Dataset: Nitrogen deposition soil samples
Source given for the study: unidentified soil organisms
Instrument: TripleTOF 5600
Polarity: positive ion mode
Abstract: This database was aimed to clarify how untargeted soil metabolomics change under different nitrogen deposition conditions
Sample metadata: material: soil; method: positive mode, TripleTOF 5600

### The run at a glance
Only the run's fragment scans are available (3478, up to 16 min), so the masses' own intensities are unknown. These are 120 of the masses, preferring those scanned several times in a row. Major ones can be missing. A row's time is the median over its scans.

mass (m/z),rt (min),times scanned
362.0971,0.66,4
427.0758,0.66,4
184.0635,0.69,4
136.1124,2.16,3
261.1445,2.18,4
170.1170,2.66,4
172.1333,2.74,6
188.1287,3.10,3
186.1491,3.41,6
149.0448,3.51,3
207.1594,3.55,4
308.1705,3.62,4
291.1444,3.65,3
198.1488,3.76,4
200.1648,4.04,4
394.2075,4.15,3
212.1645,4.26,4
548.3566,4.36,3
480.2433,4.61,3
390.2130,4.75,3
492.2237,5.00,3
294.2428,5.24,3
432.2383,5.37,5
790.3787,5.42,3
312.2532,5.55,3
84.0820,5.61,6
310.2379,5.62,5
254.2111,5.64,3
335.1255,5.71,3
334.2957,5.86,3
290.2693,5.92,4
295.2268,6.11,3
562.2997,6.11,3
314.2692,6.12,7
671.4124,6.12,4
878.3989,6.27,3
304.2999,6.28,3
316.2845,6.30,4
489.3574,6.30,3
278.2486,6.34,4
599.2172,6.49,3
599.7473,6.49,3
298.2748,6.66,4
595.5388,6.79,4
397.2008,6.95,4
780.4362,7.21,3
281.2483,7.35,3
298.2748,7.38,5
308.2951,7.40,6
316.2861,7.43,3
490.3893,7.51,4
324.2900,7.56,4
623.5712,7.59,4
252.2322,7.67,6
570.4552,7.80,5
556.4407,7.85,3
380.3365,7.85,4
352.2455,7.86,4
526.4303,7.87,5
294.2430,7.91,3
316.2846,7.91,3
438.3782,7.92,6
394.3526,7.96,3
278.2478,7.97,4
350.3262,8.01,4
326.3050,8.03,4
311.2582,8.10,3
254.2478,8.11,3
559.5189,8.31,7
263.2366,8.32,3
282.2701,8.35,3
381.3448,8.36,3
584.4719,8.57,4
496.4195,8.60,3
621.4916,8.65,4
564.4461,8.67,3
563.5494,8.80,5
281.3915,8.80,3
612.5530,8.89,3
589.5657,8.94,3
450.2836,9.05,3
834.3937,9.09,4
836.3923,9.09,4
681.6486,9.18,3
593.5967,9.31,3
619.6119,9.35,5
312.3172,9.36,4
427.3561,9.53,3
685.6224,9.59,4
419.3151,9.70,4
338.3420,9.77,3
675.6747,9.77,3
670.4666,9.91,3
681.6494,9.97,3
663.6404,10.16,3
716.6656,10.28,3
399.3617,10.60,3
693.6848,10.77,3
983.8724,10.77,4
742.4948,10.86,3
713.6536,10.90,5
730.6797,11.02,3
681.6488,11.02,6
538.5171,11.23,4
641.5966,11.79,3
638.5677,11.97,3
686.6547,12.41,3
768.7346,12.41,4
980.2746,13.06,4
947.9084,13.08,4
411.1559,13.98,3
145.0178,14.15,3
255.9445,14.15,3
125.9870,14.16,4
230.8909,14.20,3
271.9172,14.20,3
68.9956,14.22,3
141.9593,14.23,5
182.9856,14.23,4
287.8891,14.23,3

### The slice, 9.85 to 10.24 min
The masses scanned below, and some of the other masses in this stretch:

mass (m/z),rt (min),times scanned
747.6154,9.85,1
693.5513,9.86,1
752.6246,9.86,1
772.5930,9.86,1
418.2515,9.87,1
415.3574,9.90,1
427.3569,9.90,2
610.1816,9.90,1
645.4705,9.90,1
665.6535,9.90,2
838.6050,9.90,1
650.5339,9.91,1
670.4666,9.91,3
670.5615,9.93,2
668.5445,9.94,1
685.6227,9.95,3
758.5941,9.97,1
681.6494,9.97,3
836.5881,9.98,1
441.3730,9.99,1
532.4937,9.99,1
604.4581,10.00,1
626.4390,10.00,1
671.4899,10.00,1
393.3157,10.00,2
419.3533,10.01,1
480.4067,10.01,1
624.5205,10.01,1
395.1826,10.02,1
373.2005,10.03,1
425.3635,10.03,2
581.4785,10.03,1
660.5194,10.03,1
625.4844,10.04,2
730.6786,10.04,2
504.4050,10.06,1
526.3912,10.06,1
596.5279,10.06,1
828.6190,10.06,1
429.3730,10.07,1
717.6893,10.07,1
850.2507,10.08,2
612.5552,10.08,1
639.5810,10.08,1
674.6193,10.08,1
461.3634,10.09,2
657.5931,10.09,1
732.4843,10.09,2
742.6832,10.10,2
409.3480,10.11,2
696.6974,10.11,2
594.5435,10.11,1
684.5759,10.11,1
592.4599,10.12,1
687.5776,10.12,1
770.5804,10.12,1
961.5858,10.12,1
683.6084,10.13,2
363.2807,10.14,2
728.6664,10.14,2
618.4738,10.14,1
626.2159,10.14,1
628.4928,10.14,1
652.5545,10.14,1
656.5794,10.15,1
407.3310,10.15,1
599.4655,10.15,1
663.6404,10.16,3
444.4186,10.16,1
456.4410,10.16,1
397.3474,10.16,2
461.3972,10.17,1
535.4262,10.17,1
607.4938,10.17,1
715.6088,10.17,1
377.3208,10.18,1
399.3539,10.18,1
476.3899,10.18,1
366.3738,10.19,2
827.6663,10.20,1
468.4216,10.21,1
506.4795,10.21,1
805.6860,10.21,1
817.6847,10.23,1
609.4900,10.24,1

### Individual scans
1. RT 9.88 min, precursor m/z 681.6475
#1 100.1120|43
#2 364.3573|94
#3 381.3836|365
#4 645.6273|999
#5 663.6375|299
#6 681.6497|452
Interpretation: C42H85N2O4+; most likely C42H84N2O4 as [M+H]+. No structure assigned. Class: Fatty Acyls.
Annotated peaks:
681.6497 C42H85N2O4+ precursor
663.6375 C42H83N2O3+ (H2O lost)
645.6273 C42H81N2O2+ (2 H2O lost)
381.3836 C24H49N2O+
364.3573 C24H46NO+
100.1120 C6H14N+
Possible structures for C42H84N2O4 [M+H]+ (probability):
CCCCCCC(O)CCCCCCCCCCC(=O)NCCCCCCNC(=O)CCCCCCCCCCC(O)CCCCCC, p=0.46
CCCCCCCCC(O)CCCCCCCCC(=O)NCCCCCCNC(=O)CCCCCCCCC(O)CCCCCCCC, p=0.05
not listed, p=0.49

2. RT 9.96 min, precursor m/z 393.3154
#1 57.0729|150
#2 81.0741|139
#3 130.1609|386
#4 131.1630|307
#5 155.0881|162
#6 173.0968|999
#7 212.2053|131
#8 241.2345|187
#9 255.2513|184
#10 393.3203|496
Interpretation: Ion formula C28H41O+; adduct and structure open. This scan alone may not settle the call.

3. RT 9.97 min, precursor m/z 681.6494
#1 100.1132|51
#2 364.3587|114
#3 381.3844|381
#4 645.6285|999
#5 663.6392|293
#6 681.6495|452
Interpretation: C42H85N2O4+; most likely C42H84N2O4 as [M+H]+. No structure assigned.
Annotated peaks:
681.6495 C42H85N2O4+ precursor
663.6392 C42H83N2O3+ (H2O lost)
645.6285 C42H81N2O2+ (2 H2O lost)
381.3844 C24H49N2O+
364.3587 C24H46NO+
100.1132 C6H14N+
Possible structures for C42H84N2O4 [M+H]+ (probability):
CCCCCCC(O)CCCCCCCCCCC(=O)NCCCCCCNC(=O)CCCCCCCCCCC(O)CCCCCC, p=0.46
CCCCCCCCC(O)CCCCCCCCC(=O)NCCCCCCNC(=O)CCCCCCCCC(O)CCCCCCCC, p=0.05
not listed, p=0.49

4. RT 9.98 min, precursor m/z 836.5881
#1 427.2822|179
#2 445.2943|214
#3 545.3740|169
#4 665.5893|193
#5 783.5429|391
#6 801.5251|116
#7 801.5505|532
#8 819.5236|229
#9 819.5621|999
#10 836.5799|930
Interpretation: C47H82NO11+; most likely C47H78O11 as [M+NH4]+. No structure assigned. This scan alone may not settle the call.
Annotated peaks:
836.5799 C47H82NO11+ precursor
819.5621 C47H79O11+ (NH3 lost)
801.5505 C47H77O10+ (H2O + NH3 lost)
783.5429 C47H75O9+ (2 H2O + NH3 lost)
665.5893 C45H77O3+
545.3740 C29H53O9+
445.2943 C27H41O5+
427.2822 C27H39O4+

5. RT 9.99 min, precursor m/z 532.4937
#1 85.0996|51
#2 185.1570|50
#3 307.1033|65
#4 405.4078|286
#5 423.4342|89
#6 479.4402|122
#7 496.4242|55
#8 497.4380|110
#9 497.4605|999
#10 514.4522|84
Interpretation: A weak lead: MG 28:0;O, C31H62O5, [M+NH4]+.
Annotated peaks:
497.4605 C31H61O4+ (H2O + NH3 lost)
405.4078 C28H53O+
85.0996 C6H13+

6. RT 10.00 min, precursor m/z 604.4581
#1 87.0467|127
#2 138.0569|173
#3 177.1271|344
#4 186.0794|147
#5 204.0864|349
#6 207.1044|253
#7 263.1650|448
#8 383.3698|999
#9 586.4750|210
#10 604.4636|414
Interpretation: C36H62NO6+; most likely C36H61NO6 as [M+H]+. No structure assigned.
Annotated peaks:
604.4636 C36H62NO6+ precursor
383.3698 C28H47+
263.1650 C16H23O3+
204.0864 C8H14NO5+
177.1271 C12H17O+
Possible structures for C36H61NO6 [M+H]+ (probability):
CC(=O)NC1C(OC2CCC3(C)C(=CCC4C3CCC3(C)C(C(C)CCC(C)C(C)C)CCC43)C2)OC(CO)C(O)C1O, p=0.34
not listed, p=0.66

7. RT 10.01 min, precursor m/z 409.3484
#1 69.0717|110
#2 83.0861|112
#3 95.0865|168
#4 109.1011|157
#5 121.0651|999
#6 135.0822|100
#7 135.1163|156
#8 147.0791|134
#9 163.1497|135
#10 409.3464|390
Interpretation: C29H45O+; most likely C29H44O as [M+H]+. No structure assigned.
Annotated peaks:
409.3464 C29H45O+ precursor
163.1497 C12H19+
147.0791 C10H11O+
135.1163 C10H15+
135.0822 C9H11O+
121.0651 C8H9O+
109.1011 C8H13+
95.0865 C7H11+
83.0861 C6H11+
Possible structures for C29H44O [M+H]+ (probability):
C=C(C)C(CC)CCC(C)C1CCC2C3CCC4=CC(=O)C=CC4(C)C3CCC12C (in silico), p=0.14
not listed, p=0.86

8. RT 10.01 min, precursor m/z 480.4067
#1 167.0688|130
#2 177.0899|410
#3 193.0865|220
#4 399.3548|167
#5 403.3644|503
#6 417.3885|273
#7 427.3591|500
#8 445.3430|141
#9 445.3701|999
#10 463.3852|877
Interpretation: Ion formula C29H54NO4+; adduct and structure open.
Annotated peaks:
445.3701 C29H49O3+ (H2O + NH3 lost)
427.3591 C29H47O2+ (2 H2O + NH3 lost)
193.0865 C11H13O3+
177.0899 C11H13O2+
167.0688 C9H11O3+

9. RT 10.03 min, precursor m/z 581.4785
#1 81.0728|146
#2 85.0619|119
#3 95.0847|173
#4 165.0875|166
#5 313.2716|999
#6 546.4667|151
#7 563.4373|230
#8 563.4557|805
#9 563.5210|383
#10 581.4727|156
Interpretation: Best ion formula, uncertain: C35H65O6+. Another ion of the same compound would help confirm this.

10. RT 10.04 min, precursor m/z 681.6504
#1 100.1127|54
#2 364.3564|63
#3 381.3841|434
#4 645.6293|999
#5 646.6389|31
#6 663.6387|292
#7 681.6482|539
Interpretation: C42H85N2O4+; most likely C42H84N2O4 as [M+H]+. No structure assigned.
Annotated peaks:
681.6482 C42H85N2O4+ precursor
663.6387 C42H83N2O3+ (H2O lost)
645.6293 C42H81N2O2+ (2 H2O lost)
381.3841 C24H49N2O+
364.3564 C24H46NO+
100.1127 C6H14N+
Possible structures for C42H84N2O4 [M+H]+ (probability):
CCCCCCC(O)CCCCCCCCCCC(=O)NCCCCCCNC(=O)CCCCCCCCCCC(O)CCCCCC, p=0.46
CCCCCCCCC(O)CCCCCCCCC(=O)NCCCCCCNC(=O)CCCCCCCCC(O)CCCCCCCC, p=0.05
not listed, p=0.49

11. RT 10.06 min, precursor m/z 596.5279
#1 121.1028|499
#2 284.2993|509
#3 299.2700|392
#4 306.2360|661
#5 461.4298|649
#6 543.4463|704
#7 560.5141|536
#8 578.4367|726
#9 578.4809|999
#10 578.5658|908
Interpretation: Fragments with one fitting formula: 121.1028 C9H13+.

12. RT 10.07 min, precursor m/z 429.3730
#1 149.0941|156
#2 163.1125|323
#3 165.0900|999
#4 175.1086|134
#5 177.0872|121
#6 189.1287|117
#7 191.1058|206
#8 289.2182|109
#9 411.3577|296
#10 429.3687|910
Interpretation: Ion formula C29H49O2+; adduct and structure open.
Annotated peaks:
429.3687 C29H49O2+ precursor
289.2182 C19H29O2+
191.1058 C12H15O2+
189.1287 C13H17O+
165.0900 C10H13O2+
163.1125 C11H15O+

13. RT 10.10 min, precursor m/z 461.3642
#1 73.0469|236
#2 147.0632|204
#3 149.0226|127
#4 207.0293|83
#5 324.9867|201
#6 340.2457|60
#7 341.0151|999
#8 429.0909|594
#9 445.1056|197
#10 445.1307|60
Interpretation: Reads as siloxane background ion.

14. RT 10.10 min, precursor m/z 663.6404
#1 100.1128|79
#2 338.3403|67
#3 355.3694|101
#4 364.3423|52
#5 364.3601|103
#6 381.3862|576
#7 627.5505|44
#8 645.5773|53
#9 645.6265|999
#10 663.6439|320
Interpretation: Best ion formula, uncertain: C42H83N2O3+.
Annotated peaks:
663.6439 C42H83N2O3+ precursor
645.6265 C42H81N2O2+ (H2O lost)
381.3862 C24H49N2O+
364.3601 C24H46NO+
355.3694 C22H47N2O+
338.3403 C22H44NO+
100.1128 C6H14N+

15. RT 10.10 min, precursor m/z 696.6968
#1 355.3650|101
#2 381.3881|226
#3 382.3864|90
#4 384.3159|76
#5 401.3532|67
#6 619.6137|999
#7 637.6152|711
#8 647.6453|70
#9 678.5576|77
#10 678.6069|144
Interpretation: Reads as inorganic or metal-containing ion.

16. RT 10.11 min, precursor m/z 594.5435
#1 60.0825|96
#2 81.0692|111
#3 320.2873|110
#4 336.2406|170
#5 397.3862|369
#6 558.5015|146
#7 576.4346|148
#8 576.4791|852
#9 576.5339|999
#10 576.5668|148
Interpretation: Best ion formula, uncertain: C37H72NO4+. Another ion of the same compound would help confirm this.

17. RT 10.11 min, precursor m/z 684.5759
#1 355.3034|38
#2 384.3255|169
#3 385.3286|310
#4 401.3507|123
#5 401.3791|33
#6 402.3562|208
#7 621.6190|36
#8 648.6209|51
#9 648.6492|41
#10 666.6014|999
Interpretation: Best ion formula, uncertain: C42H79KNO3+. Another ion of the same compound would help confirm this. Much of the strong signal is not assigned to this ion.

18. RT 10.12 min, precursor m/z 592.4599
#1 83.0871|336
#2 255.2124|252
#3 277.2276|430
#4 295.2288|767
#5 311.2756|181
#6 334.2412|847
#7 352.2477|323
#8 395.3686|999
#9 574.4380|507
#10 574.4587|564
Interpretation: Best ion formula, uncertain: C35H62NO6+. This scan alone may not settle the call.
Annotated peaks:
395.3686 C29H47+
352.2477 C20H34NO4+
334.2412 C20H32NO3+
311.2756 C23H35+
295.2288 C18H31O3+
255.2124 C19H27+
83.0871 C6H11+

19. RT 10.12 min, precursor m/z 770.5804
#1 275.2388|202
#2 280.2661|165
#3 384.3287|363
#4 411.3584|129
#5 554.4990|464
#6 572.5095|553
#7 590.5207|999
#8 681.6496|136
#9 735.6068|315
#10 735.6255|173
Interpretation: A weak lead: HexCer 37:3;O4, C43H79NO10, [M+H]+. This scan alone may not settle the call.
Annotated peaks:
590.5207 C37H68NO4+
572.5095 C37H66NO3+
411.3584 C29H47O+
384.3287 C26H42NO+
280.2661 C18H34NO+
275.2388 C19H31O+

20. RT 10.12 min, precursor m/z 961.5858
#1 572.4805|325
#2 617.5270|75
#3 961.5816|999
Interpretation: Likely the lipid PI 44:9 (C53H85O13P, [M+H]+). This scan alone may not settle the call.

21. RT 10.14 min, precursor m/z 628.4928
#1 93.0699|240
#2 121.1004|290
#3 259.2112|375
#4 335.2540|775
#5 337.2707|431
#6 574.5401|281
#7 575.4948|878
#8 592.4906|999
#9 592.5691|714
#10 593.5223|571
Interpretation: Best ion formula, uncertain: C39H66NO5+.

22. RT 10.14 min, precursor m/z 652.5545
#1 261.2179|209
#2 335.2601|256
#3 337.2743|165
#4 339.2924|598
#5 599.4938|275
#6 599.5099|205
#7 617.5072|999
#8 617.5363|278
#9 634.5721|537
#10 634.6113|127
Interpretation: Best ion formula, uncertain: C39H74NO6+.

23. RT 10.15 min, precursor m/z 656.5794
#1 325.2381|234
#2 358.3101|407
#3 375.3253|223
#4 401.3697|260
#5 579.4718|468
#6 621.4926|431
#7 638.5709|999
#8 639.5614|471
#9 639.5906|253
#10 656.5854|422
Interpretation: Best ion formula, uncertain: C39H78NO6+.

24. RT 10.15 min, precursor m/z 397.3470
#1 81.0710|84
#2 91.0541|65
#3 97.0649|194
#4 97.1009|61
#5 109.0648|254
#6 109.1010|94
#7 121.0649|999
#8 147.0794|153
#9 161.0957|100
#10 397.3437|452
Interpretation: C28H45O+; most likely C28H44O as [M+H]+. No structure assigned.
Annotated peaks:
397.3437 C28H45O+ precursor
161.0957 C11H13O+
147.0794 C10H11O+
121.0649 C8H9O+
109.1010 C8H13+
109.0648 C7H9O+
97.1009 C7H13+
97.0649 C6H9O+
91.0541 C7H7+
81.0710 C6H9+
Possible structures for C28H44O [M+H]+ (probability):
CC(C)C(C)CCC(C)C1CCC2C3CCC4=CC(=O)C=CC4(C)C3CCC12C (in silico), p=0.10
CCC(CCC(C)C1CCC2C1CCC1C2CCC2=CC(=O)C=CC21C)C(C)C, p=0.06
not listed, p=0.84

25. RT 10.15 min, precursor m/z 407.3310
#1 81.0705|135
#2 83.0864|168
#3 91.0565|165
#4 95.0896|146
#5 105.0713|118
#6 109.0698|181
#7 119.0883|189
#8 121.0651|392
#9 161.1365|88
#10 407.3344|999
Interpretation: Best ion formula, uncertain: C29H43O+. This scan alone may not settle the call.

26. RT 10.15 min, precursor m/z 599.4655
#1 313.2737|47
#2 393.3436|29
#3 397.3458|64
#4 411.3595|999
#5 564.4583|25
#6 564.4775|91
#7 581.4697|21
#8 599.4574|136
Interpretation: C38H63O5+; most likely C38H62O5 as [M+H]+. No structure assigned.
Annotated peaks:
411.3595 C29H47O+
397.3458 C28H45O+
313.2737 C19H37O3+
Possible structures for C38H62O5 [M+H]+ (probability):
CCC(CCC(C)C1CCC2C3C(=O)C=C4CC(OC(=O)CCCCCCCC(=O)O)CCC4(C)C3CCC12C)C(C)C (in silico), p=0.14
C=C(C)C1CCC2(C(=O)OCCCCCC(=O)OCC)CCC3(C)C(CCC4C5(C)CCC(O)C(C)(C)C5CCC43C)C12, p=0.06
not listed, p=0.80

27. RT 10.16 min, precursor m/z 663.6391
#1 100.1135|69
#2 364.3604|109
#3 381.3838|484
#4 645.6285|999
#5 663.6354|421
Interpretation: C42H83N2O3+; most likely C42H82N2O3 as [M+H]+. No structure assigned. Class: Fatty Acyls.
Annotated peaks:
663.6354 C42H83N2O3+ precursor
645.6285 C42H81N2O2+ (H2O lost)
381.3838 C24H49N2O+
364.3604 C24H46NO+
100.1135 C6H14N+
Possible structures (probability):
CCCCCCC(O)CCCCCCCCCCC(=O)NCCCCCCNC(=O)CCCCCCCCCCC(O)CCCCCC as [M+H-H2O]+, p=0.06
CCCCCCCCC=CCCCCCCCC(=O)NCCCCCCNC(=O)CCCCCCCCCCC(O)CCCCCC as [M+H]+ (in silico), p=0.06
not listed, p=0.88

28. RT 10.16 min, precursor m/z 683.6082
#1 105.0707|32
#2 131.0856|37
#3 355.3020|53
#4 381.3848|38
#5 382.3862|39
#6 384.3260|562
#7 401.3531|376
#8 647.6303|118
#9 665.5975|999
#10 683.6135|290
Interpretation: Neutral losses: H2O to 665.5975, HCl to 647.6303. Tentative formulas, best first: C44H79N2O3+ 0.42.

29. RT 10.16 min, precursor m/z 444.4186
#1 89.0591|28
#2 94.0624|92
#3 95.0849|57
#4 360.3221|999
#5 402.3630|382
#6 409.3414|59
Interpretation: Ion formula C30H54NO+; adduct and structure open. This scan alone may not settle the call. Much of the strong signal is not assigned to this ion.

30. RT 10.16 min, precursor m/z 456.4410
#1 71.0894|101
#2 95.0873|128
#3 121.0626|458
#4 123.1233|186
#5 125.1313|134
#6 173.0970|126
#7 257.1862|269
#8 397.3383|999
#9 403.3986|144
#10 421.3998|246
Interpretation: Fragments with one fitting formula: 125.1313 C9H17+.

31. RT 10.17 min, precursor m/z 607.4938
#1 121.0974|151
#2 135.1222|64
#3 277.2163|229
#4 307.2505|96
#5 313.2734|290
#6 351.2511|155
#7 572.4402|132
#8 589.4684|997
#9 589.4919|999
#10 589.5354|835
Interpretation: Best ion formula, uncertain: C37H67O6+.

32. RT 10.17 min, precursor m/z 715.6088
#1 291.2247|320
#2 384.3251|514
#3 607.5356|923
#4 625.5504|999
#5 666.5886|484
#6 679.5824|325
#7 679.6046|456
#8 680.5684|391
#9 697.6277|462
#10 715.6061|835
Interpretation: Neutral losses: H2O + NH3 to 680.5684.

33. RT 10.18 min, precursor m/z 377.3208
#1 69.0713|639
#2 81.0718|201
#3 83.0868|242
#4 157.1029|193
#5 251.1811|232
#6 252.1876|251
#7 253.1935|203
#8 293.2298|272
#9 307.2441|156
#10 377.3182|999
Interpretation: C28H41+; most likely C28H44O2 as [M+H-2H2O]+. No structure assigned.
Annotated peaks:
377.3182 C28H41+ precursor
307.2441 C23H31+ (C5H10 lost)
253.1935 C19H25+
251.1811 C19H23+
157.1029 C12H13+
83.0868 C6H11+
69.0713 C5H9+
Possible structures for C28H44O2 [M+H-2H2O]+ (probability):
5,6-Epoxyergosterol, CC(C)C(C)C=CC(C)C1CCC2C3=CC4OC45CC(O)CCC5(C)C3CCC21C, p=0.10
CC(C)C(C)C=CC(C)C1CCC2C3=CCC4(O)CC(O)CCC4(C)C3=CCC21C (in silico), p=0.04
CC(C)C(C)C=CC(C)C1CCC2C3=CC(O)C4=CC(O)CCC4(C)C3CCC21C (in silico), p=0.04
not listed, p=0.82

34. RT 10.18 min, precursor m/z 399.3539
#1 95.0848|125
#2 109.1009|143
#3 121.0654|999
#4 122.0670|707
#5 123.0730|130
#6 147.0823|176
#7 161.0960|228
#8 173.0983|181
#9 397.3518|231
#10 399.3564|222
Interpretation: Best ion formula, uncertain: C28H45O+. What was isolated is the M+2 isotope of that ion.

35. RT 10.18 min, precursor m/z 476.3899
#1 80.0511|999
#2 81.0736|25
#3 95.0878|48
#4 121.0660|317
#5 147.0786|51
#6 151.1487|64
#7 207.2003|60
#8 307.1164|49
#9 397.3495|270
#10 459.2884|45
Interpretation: Best ion formula, uncertain: C31H51NNaO+. Another ion of the same compound would help confirm this.
Annotated peaks:
397.3495 C28H45O+ (C3H6NNa lost)
151.1487 C11H19+
147.0786 C8H12NaO+
121.0660 C8H9O+
80.0511 C5H6N+

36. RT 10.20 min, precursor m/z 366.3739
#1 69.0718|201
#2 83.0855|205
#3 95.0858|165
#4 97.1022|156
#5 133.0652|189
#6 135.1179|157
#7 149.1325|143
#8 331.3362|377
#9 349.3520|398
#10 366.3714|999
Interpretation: Ion formula C24H48NO+; adduct and structure open.
Annotated peaks:
366.3714 C24H48NO+ precursor
331.3362 C24H43+ (H2O + NH3 lost)
149.1325 C11H17+
135.1179 C10H15+
97.1022 C7H13+
95.0858 C7H11+
83.0855 C6H11+

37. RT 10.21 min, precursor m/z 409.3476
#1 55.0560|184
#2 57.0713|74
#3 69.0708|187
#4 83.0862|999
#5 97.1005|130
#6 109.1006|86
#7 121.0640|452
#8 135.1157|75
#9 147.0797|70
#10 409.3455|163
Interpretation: Tentatively CCC(C=CC(C)C1CCC2C3CCC4=CC(=O)C=CC4(C)C3CCC12C)C(C)C (C29H44O, [M+H]+).
Annotated peaks:
409.3455 C29H45O+ precursor
147.0797 C10H11O+
135.1157 C10H15+
121.0640 C8H9O+
109.1006 C8H13+
97.1005 C7H13+
83.0862 C6H11+
69.0708 C5H9+
57.0713 C4H9+
55.0560 C4H7+
Possible structures for C29H44O [M+H]+ (probability):
CCC(C=CC(C)C1CCC2C3CCC4=CC(=O)C=CC4(C)C3CCC12C)C(C)C, p=0.58
CCC(C=CC(C)C1CCC2C3CC(=O)C4=CC=CCC4(C)C3CCC12C)C(C)C, p=0.06
CCC(C=CC(C)C1CCC2C3CCC4=CC=CC(=O)C4(C)C3CCC12C)C(C)C, p=0.05
not listed, p=0.31

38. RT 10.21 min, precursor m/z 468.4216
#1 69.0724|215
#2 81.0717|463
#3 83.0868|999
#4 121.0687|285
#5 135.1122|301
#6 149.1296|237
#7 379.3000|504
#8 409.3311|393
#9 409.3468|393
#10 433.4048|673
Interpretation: Best ion formula, uncertain: C32H54NO+. Much of the strong signal is not assigned to this ion.

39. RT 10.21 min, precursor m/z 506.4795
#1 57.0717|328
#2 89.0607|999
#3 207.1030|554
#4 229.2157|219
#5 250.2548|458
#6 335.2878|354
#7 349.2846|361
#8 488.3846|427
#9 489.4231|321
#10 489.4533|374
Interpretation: Neutral losses: NH3 to 489.4533. Fragments with one fitting formula: 89.0607 C4H9O2+. Often a marker: 89.0607 (polyethylene glycol unit); isomers are possible.

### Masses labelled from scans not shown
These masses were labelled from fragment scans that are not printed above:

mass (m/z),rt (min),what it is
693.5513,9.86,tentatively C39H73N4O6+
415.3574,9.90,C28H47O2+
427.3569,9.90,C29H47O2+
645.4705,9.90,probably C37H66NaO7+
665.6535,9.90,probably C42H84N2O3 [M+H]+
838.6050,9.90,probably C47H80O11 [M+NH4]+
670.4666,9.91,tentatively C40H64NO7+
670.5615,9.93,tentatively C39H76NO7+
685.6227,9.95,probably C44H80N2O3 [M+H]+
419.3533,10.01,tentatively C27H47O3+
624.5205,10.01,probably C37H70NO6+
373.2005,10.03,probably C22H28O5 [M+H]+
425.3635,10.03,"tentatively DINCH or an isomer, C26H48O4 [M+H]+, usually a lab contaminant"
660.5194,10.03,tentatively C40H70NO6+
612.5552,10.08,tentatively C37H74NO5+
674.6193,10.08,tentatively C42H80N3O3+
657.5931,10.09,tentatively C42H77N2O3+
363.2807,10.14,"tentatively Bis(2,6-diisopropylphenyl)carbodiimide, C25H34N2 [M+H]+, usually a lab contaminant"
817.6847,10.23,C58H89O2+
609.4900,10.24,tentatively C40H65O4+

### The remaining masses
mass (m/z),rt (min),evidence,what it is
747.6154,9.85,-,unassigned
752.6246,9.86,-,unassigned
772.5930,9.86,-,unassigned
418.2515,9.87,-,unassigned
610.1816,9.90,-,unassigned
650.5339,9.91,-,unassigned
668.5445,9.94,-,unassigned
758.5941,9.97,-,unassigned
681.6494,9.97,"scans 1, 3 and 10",probably C42H84N2O4 [M+H]+
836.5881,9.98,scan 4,probably C47H78O11 [M+NH4]+
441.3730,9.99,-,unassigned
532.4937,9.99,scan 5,"tentatively MG 28:0;O, C31H62O5 [M+NH4]+"
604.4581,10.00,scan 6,probably C36H61NO6 [M+H]+
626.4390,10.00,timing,probably [M+Na]+ of the molecule that gives 604.4581 (C36H61NO6)
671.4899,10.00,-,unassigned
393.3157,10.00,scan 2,probably C28H41O+
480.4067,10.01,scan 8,C29H54NO4+
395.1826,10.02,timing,probably [M+Na]+ of the molecule that gives 373.2005 (C22H28O5)
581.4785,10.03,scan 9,tentatively C35H65O6+
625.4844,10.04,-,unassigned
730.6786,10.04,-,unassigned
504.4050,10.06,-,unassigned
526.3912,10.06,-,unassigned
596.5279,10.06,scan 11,unassigned
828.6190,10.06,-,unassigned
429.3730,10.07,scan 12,C29H49O2+
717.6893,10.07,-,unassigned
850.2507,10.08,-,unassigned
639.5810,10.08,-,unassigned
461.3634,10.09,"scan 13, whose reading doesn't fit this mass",unassigned
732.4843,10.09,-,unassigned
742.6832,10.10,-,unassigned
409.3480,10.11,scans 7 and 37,"tentatively CCC(C=CC(C)C1CCC2C3CCC4=CC(=O)C=CC4(C)C3CCC12C)C(C)C, C29H44O [M+H]+"
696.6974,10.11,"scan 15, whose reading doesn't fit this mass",unassigned
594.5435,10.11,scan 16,tentatively C37H72NO4+
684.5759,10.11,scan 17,tentatively C42H79KNO3+ (the spectrum may be mixed)
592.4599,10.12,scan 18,tentatively C35H62NO6+
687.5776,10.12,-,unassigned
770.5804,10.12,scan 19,"tentatively HexCer 37:3;O4, C43H79NO10 [M+H]+"
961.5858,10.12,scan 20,"likely PI 44:9, C53H85O13P [M+H]+"
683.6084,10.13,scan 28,unassigned
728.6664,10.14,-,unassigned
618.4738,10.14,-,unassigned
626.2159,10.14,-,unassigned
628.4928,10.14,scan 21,tentatively C39H66NO5+
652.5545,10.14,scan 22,tentatively C39H74NO6+
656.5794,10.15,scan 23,tentatively C39H78NO6+
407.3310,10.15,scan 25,tentatively C29H43O+
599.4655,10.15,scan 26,probably C38H62O5 [M+H]+
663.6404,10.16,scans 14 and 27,probably C42H82N2O3 [M+H]+
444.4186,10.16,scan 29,probably C30H54NO+ (the spectrum may be mixed)
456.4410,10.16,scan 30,unassigned
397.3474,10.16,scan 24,probably C28H44O [M+H]+
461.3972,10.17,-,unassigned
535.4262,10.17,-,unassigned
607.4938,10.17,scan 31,tentatively C37H67O6+
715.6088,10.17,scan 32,unassigned
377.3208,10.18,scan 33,probably C28H44O2 [M+H-2H2O]+
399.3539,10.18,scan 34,perhaps an isotope peak of C28H45O+
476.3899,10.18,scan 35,tentatively C31H51NNaO+
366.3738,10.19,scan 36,C24H48NO+
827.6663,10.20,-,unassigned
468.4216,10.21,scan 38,tentatively C32H54NO+ (the spectrum may be mixed)
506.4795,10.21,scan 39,unassigned
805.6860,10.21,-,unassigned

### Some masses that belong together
- At 10.00 min, 2 masses probably come from one molecule, C36H61NO6: 604.4581 [M+H]+ and 626.4390 [M+Na]+.
- At 10.03 min, 2 masses probably come from one molecule, C22H28O5: 373.2005 [M+H]+ and 395.1826 [M+Na]+.